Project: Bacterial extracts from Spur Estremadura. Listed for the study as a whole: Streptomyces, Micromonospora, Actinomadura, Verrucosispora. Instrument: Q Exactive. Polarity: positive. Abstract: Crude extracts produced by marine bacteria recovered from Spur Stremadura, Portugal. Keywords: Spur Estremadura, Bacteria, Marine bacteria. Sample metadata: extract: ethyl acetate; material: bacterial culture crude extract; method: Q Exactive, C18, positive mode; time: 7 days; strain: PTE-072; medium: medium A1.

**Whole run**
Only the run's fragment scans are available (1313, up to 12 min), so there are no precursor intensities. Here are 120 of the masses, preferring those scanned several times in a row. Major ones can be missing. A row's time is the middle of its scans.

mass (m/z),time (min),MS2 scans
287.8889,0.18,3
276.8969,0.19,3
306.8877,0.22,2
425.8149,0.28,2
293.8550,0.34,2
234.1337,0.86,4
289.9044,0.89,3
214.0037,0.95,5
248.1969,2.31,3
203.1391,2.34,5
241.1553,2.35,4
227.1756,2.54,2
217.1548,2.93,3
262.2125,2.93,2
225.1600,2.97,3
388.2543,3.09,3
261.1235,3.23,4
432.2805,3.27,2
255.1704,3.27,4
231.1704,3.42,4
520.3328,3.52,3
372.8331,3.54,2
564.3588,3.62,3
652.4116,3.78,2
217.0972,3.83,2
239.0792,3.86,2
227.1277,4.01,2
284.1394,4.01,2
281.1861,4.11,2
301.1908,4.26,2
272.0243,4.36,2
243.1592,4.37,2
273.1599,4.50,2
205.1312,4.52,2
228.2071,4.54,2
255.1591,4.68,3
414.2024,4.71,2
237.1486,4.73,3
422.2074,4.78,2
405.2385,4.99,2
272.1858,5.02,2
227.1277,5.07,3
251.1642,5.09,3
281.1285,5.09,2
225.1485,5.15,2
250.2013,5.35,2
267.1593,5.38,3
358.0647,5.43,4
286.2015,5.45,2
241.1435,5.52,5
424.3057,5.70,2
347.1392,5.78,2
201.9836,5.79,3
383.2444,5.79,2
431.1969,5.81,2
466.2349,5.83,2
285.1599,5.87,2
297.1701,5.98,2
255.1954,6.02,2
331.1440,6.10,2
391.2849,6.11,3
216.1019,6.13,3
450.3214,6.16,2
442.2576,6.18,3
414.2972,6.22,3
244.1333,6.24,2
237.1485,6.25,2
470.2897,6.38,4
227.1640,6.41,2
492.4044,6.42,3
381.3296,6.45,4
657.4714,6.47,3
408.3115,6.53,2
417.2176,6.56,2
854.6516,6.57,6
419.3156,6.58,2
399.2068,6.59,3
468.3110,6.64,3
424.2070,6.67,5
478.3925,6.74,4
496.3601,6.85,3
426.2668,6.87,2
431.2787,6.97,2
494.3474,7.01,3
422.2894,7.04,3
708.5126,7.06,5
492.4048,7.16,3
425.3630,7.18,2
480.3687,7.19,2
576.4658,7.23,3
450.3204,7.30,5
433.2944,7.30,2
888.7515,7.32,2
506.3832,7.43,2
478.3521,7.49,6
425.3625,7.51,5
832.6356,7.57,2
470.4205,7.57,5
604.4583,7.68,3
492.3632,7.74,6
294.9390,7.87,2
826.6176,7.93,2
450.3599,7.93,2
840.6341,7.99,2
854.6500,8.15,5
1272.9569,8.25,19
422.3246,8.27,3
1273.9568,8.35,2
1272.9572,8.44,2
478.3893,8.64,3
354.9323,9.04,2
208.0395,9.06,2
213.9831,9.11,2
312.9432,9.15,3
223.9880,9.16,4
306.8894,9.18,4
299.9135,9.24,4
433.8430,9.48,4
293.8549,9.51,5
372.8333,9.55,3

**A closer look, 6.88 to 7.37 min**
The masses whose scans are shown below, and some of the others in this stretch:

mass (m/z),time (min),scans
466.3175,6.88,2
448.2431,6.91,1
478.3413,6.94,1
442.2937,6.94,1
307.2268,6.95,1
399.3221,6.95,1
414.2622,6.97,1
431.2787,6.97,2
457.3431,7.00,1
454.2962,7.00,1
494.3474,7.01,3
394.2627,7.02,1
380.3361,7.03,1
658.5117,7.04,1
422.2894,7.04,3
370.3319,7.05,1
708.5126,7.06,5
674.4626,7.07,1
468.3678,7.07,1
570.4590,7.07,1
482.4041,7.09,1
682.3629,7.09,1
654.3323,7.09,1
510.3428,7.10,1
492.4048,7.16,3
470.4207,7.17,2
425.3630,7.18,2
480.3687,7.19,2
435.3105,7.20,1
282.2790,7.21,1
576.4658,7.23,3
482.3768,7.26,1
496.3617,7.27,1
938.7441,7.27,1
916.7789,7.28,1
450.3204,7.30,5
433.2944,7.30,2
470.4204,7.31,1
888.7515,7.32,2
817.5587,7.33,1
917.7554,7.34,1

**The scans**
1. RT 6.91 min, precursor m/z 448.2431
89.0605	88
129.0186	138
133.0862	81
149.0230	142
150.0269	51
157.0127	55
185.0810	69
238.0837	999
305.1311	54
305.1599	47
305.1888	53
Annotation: Small ions: 133.0862 C6H13O3+, 89.0605 C4H9O2+. Formula candidates: C23H34N3O6+, score 0.08.

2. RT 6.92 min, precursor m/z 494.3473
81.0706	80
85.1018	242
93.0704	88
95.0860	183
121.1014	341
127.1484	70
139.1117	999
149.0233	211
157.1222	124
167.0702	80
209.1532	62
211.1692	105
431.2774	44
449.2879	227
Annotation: Composition C28H48NO6+; not identified further. Confidence 0.98.
Peaks:
- m/z 81.0706 C6H9+
- m/z 85.1018 C6H13+
- m/z 93.0704 C7H9+
- m/z 95.0860 C7H11+
- m/z 121.1014 C9H13+
- m/z 127.1484 C9H19+
- m/z 139.1117 C9H15O+
- m/z 149.0233 C8H5O3+
- m/z 157.1222 C9H17O2+
- m/z 167.0702 C9H11O3+
- m/z 209.1532 C13H21O2+
- m/z 211.1692 C13H23O2+

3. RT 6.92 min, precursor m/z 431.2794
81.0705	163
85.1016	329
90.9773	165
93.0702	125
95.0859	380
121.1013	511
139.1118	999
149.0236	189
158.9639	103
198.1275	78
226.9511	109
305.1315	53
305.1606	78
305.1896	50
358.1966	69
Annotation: Formula candidates: C26H39O5+, score 0.83. Top candidate: [M+H]+ of C26H38O5. If C26H39O5+: fragment formulas: 149.0236 C8H5O3+, 139.1118 C9H15O+, 121.1013 C9H13+, 95.0859 C7H11+, 93.0702 C7H9+, 85.1016 C6H13+, 81.0705 C6H9+.

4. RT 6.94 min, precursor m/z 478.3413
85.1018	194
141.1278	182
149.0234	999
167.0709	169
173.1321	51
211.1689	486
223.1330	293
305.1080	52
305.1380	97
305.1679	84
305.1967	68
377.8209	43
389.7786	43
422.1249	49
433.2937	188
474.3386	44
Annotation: Small ions: 173.1321 C13H17+, 141.1278 C9H17O+, 85.1018 C6H13+.

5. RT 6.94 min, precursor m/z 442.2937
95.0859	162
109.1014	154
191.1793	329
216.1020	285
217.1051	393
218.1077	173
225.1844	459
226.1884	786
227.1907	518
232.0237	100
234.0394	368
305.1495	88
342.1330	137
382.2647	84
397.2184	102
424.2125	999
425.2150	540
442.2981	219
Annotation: Small ions: 109.1014 C8H13+, 95.0859 C7H11+.

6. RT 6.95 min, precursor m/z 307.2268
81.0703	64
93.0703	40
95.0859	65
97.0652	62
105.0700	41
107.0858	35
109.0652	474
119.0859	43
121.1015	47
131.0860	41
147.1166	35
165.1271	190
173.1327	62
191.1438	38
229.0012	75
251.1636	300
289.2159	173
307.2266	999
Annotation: Composition C19H31O3+; not identified further. Confidence 1.00.
Peaks:
- m/z 81.0703 C6H9+
- m/z 93.0703 C7H9+
- m/z 95.0859 C7H11+
- m/z 97.0652 C6H9O+
- m/z 105.0700 C8H9+
- m/z 107.0858 C8H11+
- m/z 109.0652 C7H9O+
- m/z 119.0859 C9H11+
- m/z 121.1015 C9H13+
- m/z 131.0860 C10H11+
- m/z 147.1166 C11H15+
- m/z 165.1271 C11H17O+
- m/z 173.1327 C13H17+
- m/z 191.1438 C13H19O+
- m/z 251.1636 C15H23O3+
- m/z 289.2159 C19H29O2+
- m/z 307.2266 C19H31O3+ (precursor)

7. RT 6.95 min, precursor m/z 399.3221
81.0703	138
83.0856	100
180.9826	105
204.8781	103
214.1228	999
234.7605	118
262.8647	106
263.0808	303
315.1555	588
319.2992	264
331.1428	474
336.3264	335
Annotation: Small ions: 83.0856 C6H11+, 81.0703 C6H9+.

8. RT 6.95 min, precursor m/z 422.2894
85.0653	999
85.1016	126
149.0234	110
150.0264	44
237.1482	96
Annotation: Likely formula C24H36O5 ([M+NH4]+, ion C24H40NO5+). Confidence 0.71.
Peaks:
- m/z 85.0653 C5H9O+
- m/z 85.1016 C6H13+
- m/z 149.0234 C8H5O3+
- m/z 237.1482 C14H21O3+

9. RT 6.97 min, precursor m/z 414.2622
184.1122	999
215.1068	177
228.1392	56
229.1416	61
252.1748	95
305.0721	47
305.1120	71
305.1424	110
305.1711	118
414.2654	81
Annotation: Best ion formula, uncertain: C25H36NO4+. A better scan would help confirm this. Confidence 0.84.
Possible structures (probability):
- Piericidin C1, COc1nc(CC=C(C)CC=CC(C)=CC(C)C(O)C2(C)OC2C)c(C)c(O)c1OC as [M+H-H2O]+ (0.07)
- CC=C(C)C(=O)C(C)C=C(C)CC=CC(C)=CCc1nc(OC)c(OC)c(O)c1C as [M+H]+ (in silico) (0.07)
- other (0.86)
Peaks:
- m/z 184.1122 C13H14N+
- m/z 215.1068 C14H15O2+
- m/z 228.1392 C15H18NO+
- m/z 252.1748 C18H22N+
- m/z 414.2654 C25H36NO4+ (precursor)

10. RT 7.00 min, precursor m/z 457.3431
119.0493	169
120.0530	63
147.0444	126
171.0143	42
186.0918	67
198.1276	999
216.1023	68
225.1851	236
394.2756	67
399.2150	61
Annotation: Best ion formula, uncertain: C28H45N2O3+. Confidence 0.75.
Peaks:
- m/z 119.0493 C8H7O+
- m/z 147.0444 C9H7O2+
- m/z 186.0918 C12H12NO+
- m/z 198.1276 C14H16N+
- m/z 216.1023 C13H14NO2+
- m/z 225.1851 C14H25O2+
- m/z 394.2756 C26H36NO2+

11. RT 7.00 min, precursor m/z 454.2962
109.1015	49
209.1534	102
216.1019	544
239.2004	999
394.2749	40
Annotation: Best ion formula, uncertain: C28H40NO4+. Confidence 0.83.
Peaks:
- m/z 109.1015 C8H13+
- m/z 209.1534 C13H21O2+
- m/z 216.1019 C13H14NO2+
- m/z 239.2004 C15H27O2+
- m/z 394.2749 C26H36NO2+

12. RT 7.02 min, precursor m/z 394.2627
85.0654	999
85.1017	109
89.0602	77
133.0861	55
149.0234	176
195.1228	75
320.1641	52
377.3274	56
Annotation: Formula candidates: C19H40NO5S+, score 0.83. Top candidate: [M+H]+ of C19H39NO5S. If C19H40NO5S+: peaks explained: 195.1228 C8H19O5+, 85.1017 C6H13+, 85.0654 C5H9O+.

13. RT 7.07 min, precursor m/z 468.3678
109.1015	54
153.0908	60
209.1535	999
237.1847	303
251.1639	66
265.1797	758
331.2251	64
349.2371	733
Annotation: Best ion formula, uncertain: C27H50NO5+. Confidence 0.59.
Peaks:
- m/z 109.1015 C8H13+
- m/z 153.0908 C9H13O2+
- m/z 209.1535 C13H21O2+
- m/z 237.1847 C15H25O2+
- m/z 251.1639 C15H23O3+
- m/z 265.1797 C16H25O3+

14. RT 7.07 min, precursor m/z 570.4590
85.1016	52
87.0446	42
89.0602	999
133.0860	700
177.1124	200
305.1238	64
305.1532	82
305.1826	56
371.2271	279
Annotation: Likely formula C29H60O9 ([M+NH4]+, ion C29H64NO9+). Confidence 0.94. Class: Organooxygen compounds.
Possible structures for C29H60O9 [M+NH4]+ (probability):
- CCCCCCCCCCCC(C)OCCOCCOCCOCCOCCOCCOCCOCCO (0.26)
- CCCCCCCCCCCCCOCCOCCOCCOCCOCCOCCOCCOCCO (0.14)
- CCCCCCCCCCC(CC)OCCOCCOCCOCCOCCOCCOCCOCCO (in silico) (0.04)
- CCCCCCC(CCCCCC)OCCOCCOCCOCCOCCOCCOCCOCCO (in silico) (0.03)
- other (0.53)
Peaks:
- m/z 85.1016 C6H13+
- m/z 87.0446 C4H7O2+
- m/z 89.0602 C4H9O2+
- m/z 133.0860 C6H13O3+
- m/z 177.1124 C8H17O4+
- m/z 371.2271 C16H35O9+

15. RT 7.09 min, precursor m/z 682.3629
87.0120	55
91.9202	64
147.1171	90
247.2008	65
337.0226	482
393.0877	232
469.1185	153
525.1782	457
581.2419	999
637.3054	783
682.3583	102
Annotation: Mass differences fit C2H7N to 637.3054. Small ions: 147.1171 C11H15+. Formula candidates: C35H56NO10S+, score 0.13.

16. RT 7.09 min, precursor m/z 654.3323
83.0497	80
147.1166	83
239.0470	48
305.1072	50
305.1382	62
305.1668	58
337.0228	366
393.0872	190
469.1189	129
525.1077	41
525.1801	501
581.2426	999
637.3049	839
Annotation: [M+NH4]+ of C33H50O8P2; best candidate, uncertain: CC(C)(C)c1ccc(OP2(=O)OCC3(CO2)COP(=O)(Oc2ccc(C(C)(C)C)cc2C(C)(C)C)OC3)c(C(C)(C)C)c1. Confidence 0.66. Class: Organic phosphoric acids and derivatives.
Possible structures for C33H50O8P2 [M+NH4]+ (probability):
- CC(C)(C)c1ccc(OP2(=O)OCC3(CO2)COP(=O)(Oc2ccc(C(C)(C)C)cc2C(C)(C)C)OC3)c(C(C)(C)C)c1 (0.66)
- other (0.34)
Peaks:
- m/z 83.0497 C5H7O+
- m/z 147.1166 C11H15+
- m/z 239.0470 C11H12O4P+
- m/z 305.1072 C13H23O4P2+
- m/z 393.0872 C15H23O8P2+
- m/z 469.1189 C21H27O8P2+
- m/z 525.1801 C25H35O8P2+
- m/z 581.2426 C29H43O8P2+
- m/z 637.3049 C33H51O8P2+

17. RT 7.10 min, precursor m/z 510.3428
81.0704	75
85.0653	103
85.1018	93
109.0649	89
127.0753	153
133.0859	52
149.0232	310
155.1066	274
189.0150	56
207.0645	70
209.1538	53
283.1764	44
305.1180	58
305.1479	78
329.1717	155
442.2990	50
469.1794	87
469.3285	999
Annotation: Best ion formula, uncertain: C28H48NO7+. A better scan would help confirm this. Some main peaks are unassigned, so the spectrum may be mixed.

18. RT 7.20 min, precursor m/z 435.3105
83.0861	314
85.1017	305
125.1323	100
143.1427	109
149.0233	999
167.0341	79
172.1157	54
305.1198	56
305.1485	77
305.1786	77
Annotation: Best ion formula, uncertain: C26H43O5+. Another ion of the same compound would help confirm this. Confidence 0.58.
Peaks:
- m/z 83.0861 C6H11+
- m/z 85.1017 C6H13+
- m/z 125.1323 C9H17+
- m/z 143.1427 C9H19O+
- m/z 149.0233 C8H5O3+
- m/z 167.0341 C8H7O4+

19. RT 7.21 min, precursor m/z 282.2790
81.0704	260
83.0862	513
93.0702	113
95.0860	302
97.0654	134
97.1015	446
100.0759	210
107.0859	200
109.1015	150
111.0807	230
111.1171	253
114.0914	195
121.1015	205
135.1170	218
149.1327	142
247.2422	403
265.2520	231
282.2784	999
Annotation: A weak lead: FA 18:1 amide, C18H35NO, [M+H]+. Confidence 0.52.
Peaks:
- m/z 81.0704 C6H9+
- m/z 83.0862 C6H11+
- m/z 93.0702 C7H9+
- m/z 95.0860 C7H11+
- m/z 97.0654 C6H9O+
- m/z 97.1015 C7H13+
- m/z 100.0759 C5H10NO+
- m/z 107.0859 C8H11+
- m/z 109.1015 C8H13+
- m/z 111.0807 C7H11O+
- m/z 111.1171 C8H15+
- m/z 114.0914 C6H12NO+
- m/z 121.1015 C9H13+
- m/z 135.1170 C10H15+
- m/z 149.1327 C11H17+
- m/z 247.2422 C18H31+
- m/z 265.2520 C18H33O+
- m/z 282.2784 C18H36NO+ (precursor)

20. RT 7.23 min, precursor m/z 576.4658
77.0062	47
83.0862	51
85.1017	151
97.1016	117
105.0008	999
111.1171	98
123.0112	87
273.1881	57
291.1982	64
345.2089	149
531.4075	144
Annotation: Composition C32H66NO5S+; not identified further. Confidence 0.96. Class: Carboxylic acids and derivatives.
Peaks:
- m/z 77.0062 C2H5OS+
- m/z 83.0862 C6H11+
- m/z 85.1017 C6H13+
- m/z 97.1016 C7H13+
- m/z 105.0008 C3H5O2S+
- m/z 111.1171 C8H15+
- m/z 123.0112 C3H7O3S+
- m/z 273.1881 C15H29O2S+
- m/z 291.1982 C15H31O3S+
- m/z 531.4075 C30H59O5S+

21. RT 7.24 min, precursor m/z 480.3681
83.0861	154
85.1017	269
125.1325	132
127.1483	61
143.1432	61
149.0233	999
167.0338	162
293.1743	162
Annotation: Likely formula C28H46O5 ([M+NH4]+, ion C28H50NO5+). Confidence 0.87. Class: Benzene and substituted derivatives.
Peaks:
- m/z 83.0861 C6H11+
- m/z 85.1017 C6H13+
- m/z 125.1325 C9H17+
- m/z 127.1483 C9H19+
- m/z 143.1432 C9H19O+
- m/z 149.0233 C8H5O3+
- m/z 167.0338 C8H7O4+
- m/z 293.1743 C17H25O4+

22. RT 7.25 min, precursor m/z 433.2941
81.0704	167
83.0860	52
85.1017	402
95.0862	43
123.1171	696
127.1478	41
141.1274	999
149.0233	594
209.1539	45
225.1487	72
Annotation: Likely formula C26H40O5 ([M+H]+, ion C26H41O5+). Confidence 0.83. Class: Benzene and substituted derivatives.
Peaks:
- m/z 81.0704 C6H9+
- m/z 83.0860 C6H11+
- m/z 85.1017 C6H13+
- m/z 95.0862 C7H11+
- m/z 123.1171 C9H15+
- m/z 127.1478 C9H19+
- m/z 141.1274 C9H17O+
- m/z 149.0233 C8H5O3+
- m/z 209.1539 C13H21O2+
- m/z 225.1487 C13H21O3+

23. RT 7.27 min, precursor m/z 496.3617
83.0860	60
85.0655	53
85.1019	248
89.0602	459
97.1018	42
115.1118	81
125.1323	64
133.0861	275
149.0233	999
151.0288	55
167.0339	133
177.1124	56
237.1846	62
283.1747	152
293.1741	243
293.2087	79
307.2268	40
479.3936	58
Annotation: Small ions: 125.1323 C9H17+, 89.0602 C4H9O2+, 85.1019 C6H13+, 85.0655 C5H9O+, 83.0860 C6H11+. Often a marker: 89.0602 (polyethylene glycol unit); isomers are possible.

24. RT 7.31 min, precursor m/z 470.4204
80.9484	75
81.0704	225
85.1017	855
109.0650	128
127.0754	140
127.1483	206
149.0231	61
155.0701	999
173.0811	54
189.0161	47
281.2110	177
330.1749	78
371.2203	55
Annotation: Likely formula C28H52O4 ([M+NH4]+, ion C28H56NO4+). Confidence 0.97. Class: Fatty Acyls.
Possible structures for C28H52O4 [M+NH4]+ (probability):
- CC(C)CCCCCCCCOC(=O)C1CCCCC1C(=O)OCCCCCCC(C)C (0.21)
- bis(8-methylnonyl) cyclohexane-1,2-dicarboxylate, CC(C)CCCCCCCOC(=O)C1CCCCC1C(=O)OCCCCCCCC(C)C (0.11)
- 1-O-nonyl 2-O-undecyl cyclohexane-1,2-dicarboxylate, CCCCCCCCCCCOC(=O)C1CCCCC1C(=O)OCCCCCCCCC (0.05)
- CCCCCCCCCCCOC(=O)C1CCCCC1C(=O)OCCCCCCC(C)C (0.04)
- other (0.59)
Peaks:
- m/z 81.0704 C6H9+
- m/z 85.1017 C6H13+
- m/z 109.0650 C7H9O+
- m/z 127.0754 C7H11O2+
- m/z 127.1483 C9H19+
- m/z 155.0701 C8H11O3+
- m/z 173.0811 C8H13O4+

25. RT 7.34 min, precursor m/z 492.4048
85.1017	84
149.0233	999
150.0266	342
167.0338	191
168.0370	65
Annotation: Tentatively Diundecyl phthalate, CCCCCCCCCCCOC(=O)c1ccccc1C(=O)OCCCCCCCCCCC or a related isomer (C30H50O4, [M+NH4]+). Confidence 0.51. Class: Benzene and substituted derivatives.
Peaks:
- m/z 85.1017 C6H13+
- m/z 149.0233 C8H5O3+
- m/z 167.0338 C8H7O4+

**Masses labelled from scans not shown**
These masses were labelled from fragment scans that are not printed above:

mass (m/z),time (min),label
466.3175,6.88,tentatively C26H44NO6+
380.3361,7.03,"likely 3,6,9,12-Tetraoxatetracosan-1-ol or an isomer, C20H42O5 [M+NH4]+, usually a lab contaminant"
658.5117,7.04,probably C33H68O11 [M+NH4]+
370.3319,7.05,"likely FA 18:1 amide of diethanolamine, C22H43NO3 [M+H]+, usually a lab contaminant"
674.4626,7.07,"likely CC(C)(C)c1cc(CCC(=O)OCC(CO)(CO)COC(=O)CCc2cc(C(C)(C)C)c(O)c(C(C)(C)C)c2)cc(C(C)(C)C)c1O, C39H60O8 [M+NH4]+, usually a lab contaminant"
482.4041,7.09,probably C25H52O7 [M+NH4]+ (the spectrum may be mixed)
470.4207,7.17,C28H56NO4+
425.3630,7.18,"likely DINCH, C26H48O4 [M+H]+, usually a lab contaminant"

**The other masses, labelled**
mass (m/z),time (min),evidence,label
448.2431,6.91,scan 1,unassigned
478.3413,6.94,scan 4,unassigned
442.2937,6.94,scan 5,unassigned
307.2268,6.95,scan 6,C19H31O3+
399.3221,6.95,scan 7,unassigned
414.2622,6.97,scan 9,tentatively C25H36NO4+
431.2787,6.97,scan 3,unassigned
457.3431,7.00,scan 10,tentatively C28H45N2O3+
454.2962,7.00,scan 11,tentatively C28H40NO4+
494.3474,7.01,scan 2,C28H48NO6+
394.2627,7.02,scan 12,unassigned
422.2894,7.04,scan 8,probably C24H36O5 [M+NH4]+
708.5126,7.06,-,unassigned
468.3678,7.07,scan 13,tentatively C27H50NO5+
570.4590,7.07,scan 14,probably C29H60O9 [M+NH4]+
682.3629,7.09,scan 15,unassigned
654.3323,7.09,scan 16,"tentatively CC(C)(C)c1ccc(OP2(=O)OCC3(CO2)COP(=O)(Oc2ccc(C(C)(C)C)cc2C(C)(C)C)OC3)c(C(C)(C)C)c1, C33H50O8P2 [M+NH4]+, usually a lab contaminant"
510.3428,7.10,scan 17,tentatively C28H48NO7+ (the spectrum may be mixed)
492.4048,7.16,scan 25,"tentatively Diundecyl phthalate or an isomer, C30H50O4 [M+NH4]+, usually a lab contaminant"
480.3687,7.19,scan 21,probably C28H46O5 [M+NH4]+
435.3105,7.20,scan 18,tentatively C26H43O5+
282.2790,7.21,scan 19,"tentatively FA 18:1 amide, C18H35NO [M+H]+, usually a lab contaminant"
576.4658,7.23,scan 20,C32H66NO5S+
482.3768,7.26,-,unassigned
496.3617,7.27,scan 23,unassigned
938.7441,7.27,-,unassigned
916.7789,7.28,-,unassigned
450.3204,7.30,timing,probably [M+NH4]+ of the molecule that gives 433.2944 (C26H40O5)
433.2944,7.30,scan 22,probably C26H40O5 [M+H]+
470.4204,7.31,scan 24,probably C28H52O4 [M+NH4]+
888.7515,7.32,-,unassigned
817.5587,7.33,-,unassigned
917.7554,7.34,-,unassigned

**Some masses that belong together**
- At 7.30 min, 2 masses probably come from one molecule, C26H40O5: 433.2944 [M+H]+ and 450.3204 [M+NH4]+.